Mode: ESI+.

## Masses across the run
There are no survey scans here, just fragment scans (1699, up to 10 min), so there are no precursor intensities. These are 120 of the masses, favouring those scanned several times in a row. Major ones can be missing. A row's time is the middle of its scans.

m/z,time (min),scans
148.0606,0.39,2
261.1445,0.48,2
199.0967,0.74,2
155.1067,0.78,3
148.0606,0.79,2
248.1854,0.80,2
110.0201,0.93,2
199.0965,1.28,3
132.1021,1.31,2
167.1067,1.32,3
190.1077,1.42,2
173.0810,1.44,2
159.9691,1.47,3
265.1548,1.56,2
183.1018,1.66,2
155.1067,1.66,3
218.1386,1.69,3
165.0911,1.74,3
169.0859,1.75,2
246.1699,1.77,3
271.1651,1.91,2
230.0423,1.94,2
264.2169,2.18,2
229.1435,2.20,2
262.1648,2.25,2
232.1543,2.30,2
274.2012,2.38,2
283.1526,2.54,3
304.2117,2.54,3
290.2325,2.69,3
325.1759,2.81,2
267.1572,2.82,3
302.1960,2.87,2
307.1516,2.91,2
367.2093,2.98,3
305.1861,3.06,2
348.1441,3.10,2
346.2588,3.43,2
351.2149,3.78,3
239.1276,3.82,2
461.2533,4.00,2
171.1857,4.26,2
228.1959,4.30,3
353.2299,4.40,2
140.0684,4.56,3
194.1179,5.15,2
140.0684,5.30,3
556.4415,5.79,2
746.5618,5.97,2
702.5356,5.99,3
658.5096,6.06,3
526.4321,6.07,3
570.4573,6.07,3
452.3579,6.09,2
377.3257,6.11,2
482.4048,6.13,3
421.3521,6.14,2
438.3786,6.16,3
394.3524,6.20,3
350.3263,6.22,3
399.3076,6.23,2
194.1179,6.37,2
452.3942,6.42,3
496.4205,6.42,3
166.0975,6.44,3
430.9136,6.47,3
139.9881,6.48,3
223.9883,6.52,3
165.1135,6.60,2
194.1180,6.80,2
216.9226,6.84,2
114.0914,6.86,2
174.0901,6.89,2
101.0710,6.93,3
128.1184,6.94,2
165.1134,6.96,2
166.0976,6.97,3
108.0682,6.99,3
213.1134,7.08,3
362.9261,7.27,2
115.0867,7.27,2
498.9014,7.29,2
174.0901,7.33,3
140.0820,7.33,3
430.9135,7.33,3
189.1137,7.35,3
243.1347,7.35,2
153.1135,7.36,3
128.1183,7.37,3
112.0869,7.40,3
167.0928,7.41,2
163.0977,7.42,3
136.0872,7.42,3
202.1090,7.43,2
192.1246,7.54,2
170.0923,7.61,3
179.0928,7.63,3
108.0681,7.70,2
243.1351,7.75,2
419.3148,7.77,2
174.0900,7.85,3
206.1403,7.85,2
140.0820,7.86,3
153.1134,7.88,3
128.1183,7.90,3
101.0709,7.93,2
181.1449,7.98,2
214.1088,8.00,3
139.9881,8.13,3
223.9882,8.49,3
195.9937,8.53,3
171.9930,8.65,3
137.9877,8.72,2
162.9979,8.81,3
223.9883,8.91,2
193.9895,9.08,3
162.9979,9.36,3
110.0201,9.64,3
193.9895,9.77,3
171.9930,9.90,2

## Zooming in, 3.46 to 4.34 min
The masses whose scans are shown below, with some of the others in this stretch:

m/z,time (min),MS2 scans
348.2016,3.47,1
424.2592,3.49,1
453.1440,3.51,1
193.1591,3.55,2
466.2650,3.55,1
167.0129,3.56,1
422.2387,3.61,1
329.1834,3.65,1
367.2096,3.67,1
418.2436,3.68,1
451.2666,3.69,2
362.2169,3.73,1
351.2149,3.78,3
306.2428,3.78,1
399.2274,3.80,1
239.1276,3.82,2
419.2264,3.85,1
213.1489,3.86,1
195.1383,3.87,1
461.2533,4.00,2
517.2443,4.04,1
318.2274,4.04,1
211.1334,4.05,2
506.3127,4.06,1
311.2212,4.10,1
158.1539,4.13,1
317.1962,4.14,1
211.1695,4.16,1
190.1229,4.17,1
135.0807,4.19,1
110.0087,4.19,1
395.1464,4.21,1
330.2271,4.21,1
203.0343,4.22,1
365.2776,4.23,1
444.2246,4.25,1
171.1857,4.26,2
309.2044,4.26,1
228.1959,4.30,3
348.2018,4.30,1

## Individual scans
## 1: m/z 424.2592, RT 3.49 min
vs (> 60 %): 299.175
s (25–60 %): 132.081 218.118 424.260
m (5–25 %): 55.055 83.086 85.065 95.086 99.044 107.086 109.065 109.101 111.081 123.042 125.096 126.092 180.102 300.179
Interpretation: C25H34N3O3+; most likely C25H33N3O3 as [M+H]+. No structure assigned. This scan alone may not settle the call.
Assigned peaks: 424.260 C25H34N3O3+ (precursor); 299.175 C18H23N2O2+; 218.118 C13H16NO2+; 180.102 C10H14NO2+; 132.081 C9H10N+; 126.092 C7H12NO+; 125.096 C8H13O+; 111.081 C7H11O+; 109.101 C8H13+; 109.065 C7H9O+; 107.086 C8H11+; 99.044 C5H7O2+; 95.086 C7H11+; 85.065 C5H9O+; 83.086 C6H11+; 55.055 C4H7+

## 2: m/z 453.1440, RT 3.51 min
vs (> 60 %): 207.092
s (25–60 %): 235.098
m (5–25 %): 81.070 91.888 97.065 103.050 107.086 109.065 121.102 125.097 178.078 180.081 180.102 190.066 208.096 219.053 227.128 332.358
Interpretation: C22H22ClN6O3+; most likely C22H21ClN6O3 as [M+H]+. No structure assigned.
Structure candidates for C22H21ClN6O3 [M+H]+, most likely first: CC(O)CCc1nc(Cl)c(C(=O)O)n1Cc1ccc(-c2ccccc2-c2nn[nH]n2)cc1 (in silico) 9%; CCCC(O)c1nc(Cl)c(C(=O)O)n1Cc1ccc(-c2ccccc2-c2nn[nH]n2)cc1 (in silico) 3%; not listed 88%
Assigned peaks: 235.098 C14H11N4+; 219.053 C8H12ClN2O3+; 207.092 C14H11N2+; 190.066 C14H8N+; 180.102 C10H14NO2+; 180.081 C13H10N+; 125.097 C8H13O+; 121.102 C9H13+; 109.065 C7H9O+; 107.086 C8H11+; 103.050 C3H7N2O2+; 97.065 C6H9O+; 81.070 C6H9+

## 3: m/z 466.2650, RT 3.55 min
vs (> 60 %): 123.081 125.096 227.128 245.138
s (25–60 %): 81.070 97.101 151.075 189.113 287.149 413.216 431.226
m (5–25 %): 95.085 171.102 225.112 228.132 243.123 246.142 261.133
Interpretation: Tentative composition C21H40NO10+.
Assigned peaks: 413.216 C21H33O8+ (2 H2O + NH3 lost); 287.149 C14H23O6+; 261.133 C12H21O6+; 245.138 C12H21O5+; 243.123 C12H19O5+; 227.128 C12H19O4+; 225.112 C12H17O4+; 189.113 C9H17O4+; 171.102 C9H15O3+; 151.075 C9H11O2+; 125.096 C8H13O+; 123.081 C8H11O+; 97.101 C7H13+; 95.085 C7H11+; 81.070 C6H9+

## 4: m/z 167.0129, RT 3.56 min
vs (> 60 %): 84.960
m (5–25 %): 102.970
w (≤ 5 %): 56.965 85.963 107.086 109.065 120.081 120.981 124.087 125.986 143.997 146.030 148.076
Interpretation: Reads as inorganic or metal-containing ion.

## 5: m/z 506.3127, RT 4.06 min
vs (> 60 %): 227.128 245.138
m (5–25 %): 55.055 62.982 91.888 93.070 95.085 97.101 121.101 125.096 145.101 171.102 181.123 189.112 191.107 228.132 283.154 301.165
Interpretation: By mass alone: 171.102 C9H15O3+, 145.101 C11H13+, 125.096 C8H13O+, 121.101 C9H13+, 97.101 C7H13+, 95.085 C7H11+, 93.070 C7H9+, 55.055 C4H7+. Ranked ion formulas (unconfirmed): C28H44NO7+ 0.11. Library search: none.

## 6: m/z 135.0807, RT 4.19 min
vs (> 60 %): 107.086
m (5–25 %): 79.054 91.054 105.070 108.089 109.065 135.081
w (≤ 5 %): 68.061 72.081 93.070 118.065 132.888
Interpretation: C9H11O+; most likely C9H10O as [M+H]+. No structure assigned. Class: Benzene and substituted derivatives.
Structure candidates for C9H10O [M+H]+, most likely first: 3,4-Dimethylbenzaldehyde, Cc1ccc(C=O)cc1C 15%; 2,4-Dimethylbenzaldehyde, Cc1ccc(C=O)c(C)c1 7%; 3,5-Dimethylbenzaldehyde, Cc1cc(C)cc(C=O)c1 4%; not listed 74%
Assigned peaks: 135.081 C9H11O+ (precursor); 109.065 C7H9O+ (C2H2 lost); 107.086 C8H11+ (CO lost); 105.070 C8H9+ (CH2O lost); 91.054 C7H7+ (C2H4O lost); 79.054 C6H7+ (C3H4O lost)

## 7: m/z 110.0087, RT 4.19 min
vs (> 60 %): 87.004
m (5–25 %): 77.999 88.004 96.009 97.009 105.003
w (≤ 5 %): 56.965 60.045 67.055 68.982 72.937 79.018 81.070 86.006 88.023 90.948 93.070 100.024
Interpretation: Probably not a sample metabolite as such: magnesium adduct ion, MgC3H4NO2+.

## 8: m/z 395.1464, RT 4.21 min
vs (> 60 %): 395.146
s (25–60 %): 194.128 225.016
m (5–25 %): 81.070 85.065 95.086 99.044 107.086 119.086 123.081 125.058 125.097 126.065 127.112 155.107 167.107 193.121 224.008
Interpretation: Tentative composition C21H24NaO6+.
Structure candidates for C21H24O6 [M+Na]+, most likely first: COc1ccc(C2CC(=O)c3c(oc(C(=O)OC(C)C)c3C)C2)cc1OC 19%; COC1=C(O)C(=O)C2=C(C1=O)c1cc(ccc1OC)CCC(O)CCCC2 3%; not listed 78%
Assigned peaks: 395.146 C21H24NaO6+ (precursor); 225.016 C11H6NaO4+; 193.121 C10H18NaO2+; 167.107 C10H15O2+; 155.107 C9H15O2+; 127.112 C8H15O+; 125.097 C8H13O+; 125.058 C5H10NaO2+; 123.081 C8H11O+; 119.086 C9H11+; 107.086 C8H11+; 99.044 C5H7O2+; 95.086 C7H11+; 85.065 C5H9O+; 81.070 C6H9+

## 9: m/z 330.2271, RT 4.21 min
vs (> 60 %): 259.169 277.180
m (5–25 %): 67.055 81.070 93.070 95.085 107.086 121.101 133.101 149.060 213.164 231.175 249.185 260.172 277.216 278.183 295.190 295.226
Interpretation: C17H32NO5+; most likely C17H28O5 as [M+NH4]+. No structure assigned.
Assigned peaks: 295.190 C17H27O4+ (H2O + NH3 lost); 277.180 C17H25O3+ (2 H2O + NH3 lost); 259.169 C17H23O2+; 249.185 C16H25O2+; 231.175 C16H23O+; 213.164 C16H21+; 149.060 C9H9O2+; 133.101 C10H13+; 121.101 C9H13+; 107.086 C8H11+; 95.085 C7H11+; 93.070 C7H9+; 81.070 C6H9+; 67.055 C5H7+

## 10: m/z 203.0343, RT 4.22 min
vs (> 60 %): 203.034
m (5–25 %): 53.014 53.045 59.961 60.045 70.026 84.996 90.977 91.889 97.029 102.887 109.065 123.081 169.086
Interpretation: By mass alone: 97.029 C5H5O2+, 60.045 C2H6NO+. Formula: undetermined. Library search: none.

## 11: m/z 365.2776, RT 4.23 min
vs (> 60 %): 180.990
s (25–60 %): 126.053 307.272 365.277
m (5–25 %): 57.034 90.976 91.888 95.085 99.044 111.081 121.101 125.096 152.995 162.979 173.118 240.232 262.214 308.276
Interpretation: Tentative composition C19H38N2NaO3+.
Assigned peaks: 365.277 C19H38N2NaO3+ (precursor); 307.272 C17H36N2NaO+ (C2H2O2 lost); 262.214 C15H29NNaO+; 240.232 C15H30NO+; 173.118 C9H17O3+; 126.053 C4H9NNaO2+; 125.096 C8H13O+; 121.101 C9H13+; 111.081 C7H11O+; 99.044 C5H7O2+; 95.085 C7H11+; 57.034 C3H5O+

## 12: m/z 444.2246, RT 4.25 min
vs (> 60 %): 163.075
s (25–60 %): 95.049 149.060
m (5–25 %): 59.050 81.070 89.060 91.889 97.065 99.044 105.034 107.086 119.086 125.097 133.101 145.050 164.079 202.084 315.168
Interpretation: Tentative composition C21H34NO9+. This scan alone may not settle the call.
Assigned peaks: 315.168 C15H25NO6+•; 163.075 C10H11O2+; 149.060 C9H9O2+; 145.050 C6H9O4+; 133.101 C10H13+; 125.097 C8H13O+; 119.086 C9H11+; 107.086 C8H11+; 105.034 C7H5O+; 99.044 C5H7O2+; 97.065 C6H9O+; 95.049 C6H7O+; 89.060 C4H9O2+; 81.070 C6H9+; 59.050 C3H7O+

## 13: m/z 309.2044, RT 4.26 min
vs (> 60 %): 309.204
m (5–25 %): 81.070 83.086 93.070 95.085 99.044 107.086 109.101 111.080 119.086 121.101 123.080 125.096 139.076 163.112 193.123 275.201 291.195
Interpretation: Mass differences fit H2O to 291.195. By mass alone: 163.112 C11H15O+, 139.076 C8H11O2+, 125.096 C8H13O+, 123.080 C8H11O+, 121.101 C9H13+, 119.086 C9H11+, 111.080 C7H11O+, 109.101 C8H13+, 107.086 C8H11+, 99.044 C5H7O2+, 95.085 C7H11+, 93.070 C7H9+, 83.086 C6H11+, 81.070 C6H9+. Formula: undetermined. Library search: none.

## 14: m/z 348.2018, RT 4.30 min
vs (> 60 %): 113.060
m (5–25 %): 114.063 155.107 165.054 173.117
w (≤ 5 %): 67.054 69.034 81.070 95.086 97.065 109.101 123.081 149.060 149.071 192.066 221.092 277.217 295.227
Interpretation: Likely Tetraethylene glycol dimethacrylate, C=C(C)C(=O)OCCOCCOCCOCCOC(=O)C(=C)C (C16H26O7, [M+NH4]+).
Structure candidates for C16H26O7 [M+NH4]+, most likely first: Tetraethylene glycol dimethacrylate, C=C(C)C(=O)OCCOCCOCCOCCOC(=O)C(=C)C 71%; not listed 29%
Assigned peaks: 173.117 C9H17O3+; 165.054 C9H9O3+; 155.107 C9H15O2+; 149.060 C9H9O2+; 113.060 C6H9O2+ (*CCOC(=O)C(=C)C)

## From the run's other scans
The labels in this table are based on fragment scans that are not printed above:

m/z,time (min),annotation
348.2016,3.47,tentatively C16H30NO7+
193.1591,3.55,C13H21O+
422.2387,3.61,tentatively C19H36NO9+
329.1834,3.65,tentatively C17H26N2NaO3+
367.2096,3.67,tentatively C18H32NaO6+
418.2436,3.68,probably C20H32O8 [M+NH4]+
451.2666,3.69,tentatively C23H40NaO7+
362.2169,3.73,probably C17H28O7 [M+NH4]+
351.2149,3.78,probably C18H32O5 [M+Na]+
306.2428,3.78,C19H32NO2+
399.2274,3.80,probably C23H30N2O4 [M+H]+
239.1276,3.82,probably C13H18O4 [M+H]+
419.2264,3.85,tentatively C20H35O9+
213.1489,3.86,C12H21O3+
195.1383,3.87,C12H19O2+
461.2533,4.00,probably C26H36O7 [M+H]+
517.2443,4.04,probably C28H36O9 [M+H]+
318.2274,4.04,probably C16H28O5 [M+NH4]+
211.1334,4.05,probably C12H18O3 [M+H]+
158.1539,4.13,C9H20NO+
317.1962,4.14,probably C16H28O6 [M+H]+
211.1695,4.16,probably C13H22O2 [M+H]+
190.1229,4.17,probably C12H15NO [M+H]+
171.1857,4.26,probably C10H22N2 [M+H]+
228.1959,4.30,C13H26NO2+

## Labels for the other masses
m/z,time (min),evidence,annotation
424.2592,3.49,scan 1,probably C25H33N3O3 [M+H]+
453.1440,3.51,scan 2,probably C22H21ClN6O3 [M+H]+
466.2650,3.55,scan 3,tentatively C21H40NO10+
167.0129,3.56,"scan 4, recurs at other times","probably an inorganic or metal-containing ion (perhaps background, or a peak's tail)"
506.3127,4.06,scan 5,unknown
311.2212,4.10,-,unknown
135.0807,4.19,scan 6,probably C9H10O [M+H]+
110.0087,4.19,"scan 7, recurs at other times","probably a magnesium adduct ion (perhaps background, or a peak's tail)"
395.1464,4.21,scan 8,tentatively C21H24NaO6+
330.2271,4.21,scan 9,probably C17H28O5 [M+NH4]+
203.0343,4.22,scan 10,unknown
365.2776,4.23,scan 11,tentatively C19H38N2NaO3+
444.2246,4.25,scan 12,tentatively C21H34NO9+
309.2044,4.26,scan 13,unknown
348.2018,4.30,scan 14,"likely Tetraethylene glycol dimethacrylate, C16H26O7 [M+NH4]+, usually a lab contaminant"